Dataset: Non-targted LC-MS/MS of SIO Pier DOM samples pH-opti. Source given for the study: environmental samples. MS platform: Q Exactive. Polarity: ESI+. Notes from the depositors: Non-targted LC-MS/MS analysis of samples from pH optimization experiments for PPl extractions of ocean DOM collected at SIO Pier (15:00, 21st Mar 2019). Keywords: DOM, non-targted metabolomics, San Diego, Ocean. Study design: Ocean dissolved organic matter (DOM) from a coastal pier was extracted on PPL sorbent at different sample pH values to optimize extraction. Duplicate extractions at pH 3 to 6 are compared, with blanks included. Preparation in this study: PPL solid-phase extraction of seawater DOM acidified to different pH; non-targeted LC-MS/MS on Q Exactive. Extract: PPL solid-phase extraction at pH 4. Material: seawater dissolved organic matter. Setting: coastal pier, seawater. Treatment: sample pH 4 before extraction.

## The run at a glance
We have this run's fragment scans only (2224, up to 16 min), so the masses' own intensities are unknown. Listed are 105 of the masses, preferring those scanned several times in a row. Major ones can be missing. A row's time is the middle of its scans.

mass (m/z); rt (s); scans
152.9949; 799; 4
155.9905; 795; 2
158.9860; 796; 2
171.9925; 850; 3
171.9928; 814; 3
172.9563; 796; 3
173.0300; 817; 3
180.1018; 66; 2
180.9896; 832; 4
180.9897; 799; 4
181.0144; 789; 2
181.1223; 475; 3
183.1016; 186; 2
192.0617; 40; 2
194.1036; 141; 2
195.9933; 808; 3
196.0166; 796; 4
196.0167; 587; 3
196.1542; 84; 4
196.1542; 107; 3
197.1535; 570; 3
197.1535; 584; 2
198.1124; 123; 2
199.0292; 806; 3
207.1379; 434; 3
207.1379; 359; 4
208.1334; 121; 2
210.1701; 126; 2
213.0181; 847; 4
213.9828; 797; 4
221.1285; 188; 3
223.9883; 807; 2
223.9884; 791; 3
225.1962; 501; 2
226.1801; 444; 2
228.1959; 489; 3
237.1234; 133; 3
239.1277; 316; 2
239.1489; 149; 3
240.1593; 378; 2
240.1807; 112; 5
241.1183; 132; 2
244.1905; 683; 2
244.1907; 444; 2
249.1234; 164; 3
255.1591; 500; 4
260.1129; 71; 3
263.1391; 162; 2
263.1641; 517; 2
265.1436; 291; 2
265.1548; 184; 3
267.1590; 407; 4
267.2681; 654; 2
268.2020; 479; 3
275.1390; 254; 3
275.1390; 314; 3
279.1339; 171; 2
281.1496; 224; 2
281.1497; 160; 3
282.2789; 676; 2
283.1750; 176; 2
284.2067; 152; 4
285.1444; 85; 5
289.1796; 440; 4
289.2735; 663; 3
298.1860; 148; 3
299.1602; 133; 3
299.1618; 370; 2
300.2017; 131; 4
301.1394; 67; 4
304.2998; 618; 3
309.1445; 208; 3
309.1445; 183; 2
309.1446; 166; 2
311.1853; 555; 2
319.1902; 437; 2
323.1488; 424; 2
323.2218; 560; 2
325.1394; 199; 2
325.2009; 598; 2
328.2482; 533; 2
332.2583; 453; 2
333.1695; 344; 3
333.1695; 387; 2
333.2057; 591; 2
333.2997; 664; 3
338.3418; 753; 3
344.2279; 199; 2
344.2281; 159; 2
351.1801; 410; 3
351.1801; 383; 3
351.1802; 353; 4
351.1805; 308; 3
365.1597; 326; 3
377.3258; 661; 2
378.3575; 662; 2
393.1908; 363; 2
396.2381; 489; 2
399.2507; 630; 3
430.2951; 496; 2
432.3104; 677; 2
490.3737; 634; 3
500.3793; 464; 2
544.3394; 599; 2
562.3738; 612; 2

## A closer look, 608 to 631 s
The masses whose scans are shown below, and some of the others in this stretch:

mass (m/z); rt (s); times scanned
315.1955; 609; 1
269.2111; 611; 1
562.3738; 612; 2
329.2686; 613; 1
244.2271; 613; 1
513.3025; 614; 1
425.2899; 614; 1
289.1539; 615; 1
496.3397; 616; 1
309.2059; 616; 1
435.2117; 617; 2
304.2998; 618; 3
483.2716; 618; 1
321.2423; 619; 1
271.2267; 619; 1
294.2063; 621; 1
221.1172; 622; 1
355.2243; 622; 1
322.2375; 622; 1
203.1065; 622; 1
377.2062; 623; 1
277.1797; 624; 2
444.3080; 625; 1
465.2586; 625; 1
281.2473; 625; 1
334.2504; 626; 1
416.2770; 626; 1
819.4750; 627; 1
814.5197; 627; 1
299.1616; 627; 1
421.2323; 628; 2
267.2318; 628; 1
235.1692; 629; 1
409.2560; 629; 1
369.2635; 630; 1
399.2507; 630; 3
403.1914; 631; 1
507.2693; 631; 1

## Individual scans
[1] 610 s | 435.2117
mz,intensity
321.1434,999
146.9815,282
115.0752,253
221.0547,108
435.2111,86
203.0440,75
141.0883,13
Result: Assigned ions: 321.1434 C12H27NaO6P+, 146.9815 C2H5NaO4P+, 115.0752 C6H11O2+. C18H37NaO8P+; most likely C18H37O8P as [M+Na]+. No structure assigned. Likely class: Organic phosphoric acids and derivatives.
Ranked candidates for C18H37O8P [M+Na]+: bis(2-butoxyethyl) 2-(4-oxobutoxy)ethyl phosphate, CCCCOCCOP(=O)(OCCOCCCC)OCCOCCCC=O: 0.11; CCCCOCCOP(=O)(OCCOCCCC)OCCOC(=O)CCC (in silico): 0.08; CCCCOCCOP(=O)(OCCOCCCC)OCCOC(=O)C(C)C (in silico): 0.03; not listed: 0.78

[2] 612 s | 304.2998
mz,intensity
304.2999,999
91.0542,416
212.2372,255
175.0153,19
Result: Fragments: 212.2372 C14H30N+, 91.0542 C7H7+. Ion formula C21H38N+; adduct and structure open.

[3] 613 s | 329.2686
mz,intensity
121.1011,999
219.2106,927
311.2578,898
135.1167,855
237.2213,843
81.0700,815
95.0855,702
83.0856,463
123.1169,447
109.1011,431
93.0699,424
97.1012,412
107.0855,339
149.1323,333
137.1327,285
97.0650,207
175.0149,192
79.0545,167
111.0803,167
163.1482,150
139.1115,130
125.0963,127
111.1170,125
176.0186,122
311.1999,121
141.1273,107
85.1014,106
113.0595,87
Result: Assigned product ions: 219.2106 C16H27+, 121.1011 C9H13+. C19H37O4+; most likely C19H36O4 as [M+H]+. No structure assigned. Likely class: Glycerolipids.

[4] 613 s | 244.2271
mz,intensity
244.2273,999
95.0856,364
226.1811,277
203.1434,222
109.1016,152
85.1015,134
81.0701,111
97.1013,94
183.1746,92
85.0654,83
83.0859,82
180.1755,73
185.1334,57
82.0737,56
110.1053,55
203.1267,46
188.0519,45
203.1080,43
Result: Peaks explained: 183.1746 C12H23O+, 109.1016 C8H13+, 97.1013 C7H13+, 95.0856 C7H11+, 85.1015 C6H13+, 81.0701 C6H9+. C14H30NO2+; most likely C14H29NO2 as [M+H]+. No structure assigned.
Ranked candidates for C14H29NO2 [M+H]+: N-(hydroxymethyl)tridecanamide, CCCCCCCCCCCCC(=O)NCO: 0.26; N-lauroylethanolamine, CCCCCCCCCCCC(=O)NCCO: 0.04; N-hydroxytetradecanamide, CCCCCCCCCCCCCC(=O)NO: 0.04; not listed: 0.66

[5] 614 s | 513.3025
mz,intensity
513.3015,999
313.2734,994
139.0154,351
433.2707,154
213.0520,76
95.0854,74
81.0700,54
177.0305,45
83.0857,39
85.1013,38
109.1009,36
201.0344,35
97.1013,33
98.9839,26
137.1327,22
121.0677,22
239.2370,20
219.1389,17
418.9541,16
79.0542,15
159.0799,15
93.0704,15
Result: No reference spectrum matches. Formula: undetermined. By mass alone: 95.0854 C7H11+, 81.0700 C6H9+.

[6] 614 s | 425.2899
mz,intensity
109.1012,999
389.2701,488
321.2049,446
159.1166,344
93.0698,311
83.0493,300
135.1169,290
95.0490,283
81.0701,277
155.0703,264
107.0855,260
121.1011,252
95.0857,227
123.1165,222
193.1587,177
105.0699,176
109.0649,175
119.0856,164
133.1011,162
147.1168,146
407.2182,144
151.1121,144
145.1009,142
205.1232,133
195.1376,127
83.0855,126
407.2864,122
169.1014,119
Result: C24H41O6+; most likely C24H40O6 as [M+H]+. No structure assigned.

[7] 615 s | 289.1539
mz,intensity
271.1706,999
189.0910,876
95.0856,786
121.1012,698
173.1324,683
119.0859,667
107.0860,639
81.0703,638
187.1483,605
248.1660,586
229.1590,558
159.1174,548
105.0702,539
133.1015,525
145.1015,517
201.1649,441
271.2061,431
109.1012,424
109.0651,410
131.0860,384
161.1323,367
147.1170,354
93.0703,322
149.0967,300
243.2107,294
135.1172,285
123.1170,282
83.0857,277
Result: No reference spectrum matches. Formula: undetermined. By mass alone: 173.1324 C13H17+, 133.1015 C10H13+, 121.1012 C9H13+, 105.0702 C8H9+, 95.0856 C7H11+.

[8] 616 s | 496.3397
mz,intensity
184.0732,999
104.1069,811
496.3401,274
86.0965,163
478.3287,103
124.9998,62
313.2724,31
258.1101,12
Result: Assigned product ions: 478.3287 C24H49NO6P+, 184.0732 C5H15NO4P+, 104.1069 C5H14NO+, 86.0965 C5H12N+. Fragments are those of a lysophosphatidylcholine. Mass fits LPC 16:0, C24H50NO7P, as [M+H]+.

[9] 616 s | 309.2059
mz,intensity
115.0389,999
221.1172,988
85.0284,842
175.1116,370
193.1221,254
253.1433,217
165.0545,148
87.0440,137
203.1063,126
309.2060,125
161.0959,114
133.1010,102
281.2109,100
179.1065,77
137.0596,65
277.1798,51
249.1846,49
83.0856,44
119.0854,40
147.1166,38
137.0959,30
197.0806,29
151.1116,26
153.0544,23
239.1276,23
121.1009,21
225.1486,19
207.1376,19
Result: Peaks explained: 221.1172 C13H17O3+, 115.0389 C5H7O3+. Ion formula C18H29O4+; adduct and structure open.

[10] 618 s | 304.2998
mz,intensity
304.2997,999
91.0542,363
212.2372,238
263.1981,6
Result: Peaks explained: 212.2372 C14H30N+, 91.0542 C7H7+. Ion formula C21H38N+; adduct and structure open. Likely class: Benzene and substituted derivatives.

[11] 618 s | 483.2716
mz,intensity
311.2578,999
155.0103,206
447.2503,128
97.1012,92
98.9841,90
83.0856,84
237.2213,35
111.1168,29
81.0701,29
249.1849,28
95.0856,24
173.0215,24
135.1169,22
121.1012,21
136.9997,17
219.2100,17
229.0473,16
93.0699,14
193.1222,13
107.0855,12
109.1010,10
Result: Assigned product ions: 447.2503 C22H40O7P+, 311.2578 C19H35O3+, 155.0103 C3H8O5P+, 98.9841 H4O4P+, 97.1012 C7H13+, 83.0856 C6H11+. C22H44O9P+; most likely C22H43O9P as [M+H]+. No structure assigned. Likely class: Glycerophospholipids.

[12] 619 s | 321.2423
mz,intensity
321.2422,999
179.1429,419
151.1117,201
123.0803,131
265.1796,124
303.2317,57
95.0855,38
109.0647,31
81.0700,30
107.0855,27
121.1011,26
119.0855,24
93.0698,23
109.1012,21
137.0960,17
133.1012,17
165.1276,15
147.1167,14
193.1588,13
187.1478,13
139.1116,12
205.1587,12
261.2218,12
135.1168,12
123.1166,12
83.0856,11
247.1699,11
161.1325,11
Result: Fragment formulas: 303.2317 C20H31O2+, 265.1796 C16H25O3+, 179.1429 C12H19O+, 151.1117 C10H15O+, 123.0803 C8H11O+, 95.0855 C7H11+. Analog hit: FA 18:3;O | [M+H-H2O]+ | delta +44.0262 | +C2H4O. That gives C20H33O3+. The formula is firmer than the structure.

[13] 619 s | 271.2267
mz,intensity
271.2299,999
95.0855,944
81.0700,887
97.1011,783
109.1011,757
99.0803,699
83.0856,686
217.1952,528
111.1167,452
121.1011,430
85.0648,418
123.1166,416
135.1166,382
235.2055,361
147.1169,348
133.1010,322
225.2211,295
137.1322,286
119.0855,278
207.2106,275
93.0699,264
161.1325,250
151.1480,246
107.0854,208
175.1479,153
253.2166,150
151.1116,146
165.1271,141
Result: Fragments: 109.1011 C8H13+, 97.1011 C7H13+, 95.0855 C7H11+, 81.0700 C6H9+. Level 3: related to the [M+H]+ ion of 12-Hydroxy lauric acid, O=C(O)CCCCCCCCCCCO, with +C4H6 (+54.0470 Da). Likely C16H30O3, observed as [M+H]+. Treat the relationship as a lead only.

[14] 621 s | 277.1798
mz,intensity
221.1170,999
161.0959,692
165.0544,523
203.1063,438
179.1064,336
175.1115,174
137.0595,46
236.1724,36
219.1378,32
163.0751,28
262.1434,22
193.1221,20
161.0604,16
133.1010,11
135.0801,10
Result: Assigned ions: 221.1170 C13H17O3+, 203.1063 C13H15O2+, 179.1064 C11H15O2+, 175.1115 C12H15O+, 165.0544 C9H9O3+, 161.0959 C11H13O+. Ion formula C17H25O3+; adduct and structure open.

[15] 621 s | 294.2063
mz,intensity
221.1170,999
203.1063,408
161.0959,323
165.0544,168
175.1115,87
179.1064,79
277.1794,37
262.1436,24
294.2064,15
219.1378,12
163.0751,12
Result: Peaks explained: 221.1170 C13H17O3+, 165.0544 C9H9O3+, 161.0959 C11H13O+. Ion formula C17H28NO3+; adduct and structure open. Likely class: Benzene and substituted derivatives.

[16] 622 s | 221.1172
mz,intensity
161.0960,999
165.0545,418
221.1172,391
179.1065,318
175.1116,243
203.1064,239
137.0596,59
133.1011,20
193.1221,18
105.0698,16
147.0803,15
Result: Assigned ions: 179.1065 C11H15O2+, 175.1116 C12H15O+, 165.0545 C9H9O3+, 161.0960 C11H13O+. Ion formula C13H17O3+; adduct and structure open.

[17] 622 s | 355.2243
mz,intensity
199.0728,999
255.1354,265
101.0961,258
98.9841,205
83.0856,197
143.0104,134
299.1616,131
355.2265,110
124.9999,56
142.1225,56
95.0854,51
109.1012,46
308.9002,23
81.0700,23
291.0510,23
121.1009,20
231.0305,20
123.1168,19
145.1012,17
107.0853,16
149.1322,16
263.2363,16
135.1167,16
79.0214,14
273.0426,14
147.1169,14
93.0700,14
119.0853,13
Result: C16H36O6P+; most likely C16H35O6P as [M+H]+. No structure assigned. Likely class: Organic phosphoric acids and derivatives.
Ranked candidates for C16H35O6P [M+H]+: CCCCOCCOP(=O)(OCCCC)OCCOCCCC (in silico): 0.22; not listed: 0.78

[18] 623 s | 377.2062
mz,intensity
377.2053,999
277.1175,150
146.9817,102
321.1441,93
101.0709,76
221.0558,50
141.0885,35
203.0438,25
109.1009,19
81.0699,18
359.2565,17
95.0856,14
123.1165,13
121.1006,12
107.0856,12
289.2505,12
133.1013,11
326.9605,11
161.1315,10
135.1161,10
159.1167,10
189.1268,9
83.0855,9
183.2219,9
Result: Appears at about the same time as scan 17, and the two masses fit one molecule, C16H35O6P, as [M+H]+ there and [M+Na]+ here. The ion is then C16H35NaO6P+.
Ranked candidates for C16H35O6P [M+Na]+: CCCCOCCOP(=O)(OCCCC)OCCOCCCC (in silico): 0.22; not listed: 0.78

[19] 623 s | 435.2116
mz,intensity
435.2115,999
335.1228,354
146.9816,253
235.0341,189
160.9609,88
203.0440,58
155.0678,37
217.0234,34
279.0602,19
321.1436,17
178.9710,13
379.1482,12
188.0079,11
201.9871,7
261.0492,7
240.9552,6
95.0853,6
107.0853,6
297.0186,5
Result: Fragments: 335.1228 C12H25NaO7P+, 235.0341 C6H13NaO6P+, 160.9609 C2H3NaO5P+, 146.9816 C2H5NaO4P+. C18H37NaO8P+; most likely C18H37O8P as [M+Na]+. No structure assigned. Likely class: Organic phosphoric acids and derivatives.
Ranked candidates for C18H37O8P [M+Na]+: bis(2-butoxyethyl) 2-(4-oxobutoxy)ethyl phosphate, CCCCOCCOP(=O)(OCCOCCCC)OCCOCCCC=O: 0.22; CCCCOCCOP(=O)(OCCOCCCC)OCC(=O)OCCCC (in silico): 0.12; not listed: 0.66

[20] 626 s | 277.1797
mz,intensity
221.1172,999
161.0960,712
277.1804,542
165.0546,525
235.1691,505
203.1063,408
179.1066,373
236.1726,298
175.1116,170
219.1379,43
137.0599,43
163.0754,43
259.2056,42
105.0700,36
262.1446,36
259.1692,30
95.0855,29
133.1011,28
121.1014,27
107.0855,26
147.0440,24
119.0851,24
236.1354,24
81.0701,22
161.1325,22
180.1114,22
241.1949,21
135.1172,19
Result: Assigned ions: 221.1172 C13H17O3+, 165.0546 C9H9O3+, 161.0960 C11H13O+. Ion formula C17H25O3+; adduct and structure open.

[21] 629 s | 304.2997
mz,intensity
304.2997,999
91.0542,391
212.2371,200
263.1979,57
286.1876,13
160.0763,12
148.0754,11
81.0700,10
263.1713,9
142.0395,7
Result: Fragments: 212.2371 C14H30N+, 91.0542 C7H7+. Benzododecinium, CCCCCCCCCCCC[N+](C)(C)Cc1ccccc1 or a close isomer (C21H38N, [M]+). Likely class: Benzene and substituted derivatives.

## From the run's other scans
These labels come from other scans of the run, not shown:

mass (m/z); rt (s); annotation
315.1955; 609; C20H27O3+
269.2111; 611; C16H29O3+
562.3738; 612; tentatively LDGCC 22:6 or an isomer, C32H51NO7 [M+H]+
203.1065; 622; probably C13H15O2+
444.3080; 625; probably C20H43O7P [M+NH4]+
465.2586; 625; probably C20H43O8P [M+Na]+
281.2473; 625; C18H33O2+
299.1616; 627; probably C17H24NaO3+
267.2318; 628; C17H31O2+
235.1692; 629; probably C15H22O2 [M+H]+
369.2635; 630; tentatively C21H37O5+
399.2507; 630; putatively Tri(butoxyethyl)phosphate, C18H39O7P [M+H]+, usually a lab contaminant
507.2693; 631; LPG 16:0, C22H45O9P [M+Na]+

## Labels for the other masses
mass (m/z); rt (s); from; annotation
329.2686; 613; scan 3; probably C19H36O4 [M+H]+
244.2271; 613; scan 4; probably C14H29NO2 [M+H]+
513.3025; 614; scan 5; unknown
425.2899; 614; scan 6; probably C24H40O6 [M+H]+
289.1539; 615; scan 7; unknown
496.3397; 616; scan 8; LPC 16:0, C24H50NO7P [M+H]+
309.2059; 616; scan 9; C18H29O4+
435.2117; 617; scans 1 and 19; probably C18H37O8P [M+Na]+
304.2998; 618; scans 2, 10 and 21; Benzododecinium or an isomer, C21H38N [M]+, usually a lab contaminant
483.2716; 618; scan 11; probably C22H43O9P [M+H]+
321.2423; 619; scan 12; C20H33O3+
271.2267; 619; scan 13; probably C16H30O3 [M+H]+
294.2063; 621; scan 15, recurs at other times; C17H28NO3+ (perhaps background, or a peak's tail)
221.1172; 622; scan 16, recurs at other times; C13H17O3+ (perhaps background, or a peak's tail)
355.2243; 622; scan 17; probably C16H35O6P [M+H]+
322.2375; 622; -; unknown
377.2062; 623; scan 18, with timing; probably [M+Na]+ of the molecule that gives 355.2243 (C16H35O6P)
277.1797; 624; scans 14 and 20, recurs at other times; C17H25O3+ (perhaps background, or a peak's tail)
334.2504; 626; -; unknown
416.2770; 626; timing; probably [M+NH4]+ of the molecule that gives 399.2507 (putatively Tri(butoxyethyl)phosphate), usually a lab contaminant
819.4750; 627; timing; probably [2M+Na]+ of the molecule that gives 399.2507 (putatively Tri(butoxyethyl)phosphate), usually a lab contaminant
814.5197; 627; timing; probably [2M+NH4]+ of the molecule that gives 399.2507 (putatively Tri(butoxyethyl)phosphate), usually a lab contaminant
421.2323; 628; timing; probably [M+Na]+ of the molecule that gives 399.2507 (putatively Tri(butoxyethyl)phosphate), usually a lab contaminant
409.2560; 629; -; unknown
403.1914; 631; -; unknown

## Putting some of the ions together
- At 622 s, 2 masses probably come from one molecule, C16H35O6P: 355.2243 [M+H]+ and 377.2062 [M+Na]+.
- At 630 s, 5 masses probably come from one molecule, putatively Tri(butoxyethyl)phosphate (C18H39O7P), usually a lab contaminant: 399.2507 [M+H]+, 421.2323 [M+Na]+, 416.2770 [M+NH4]+, 819.4750 [2M+Na]+ and 814.5197 [2M+NH4]+.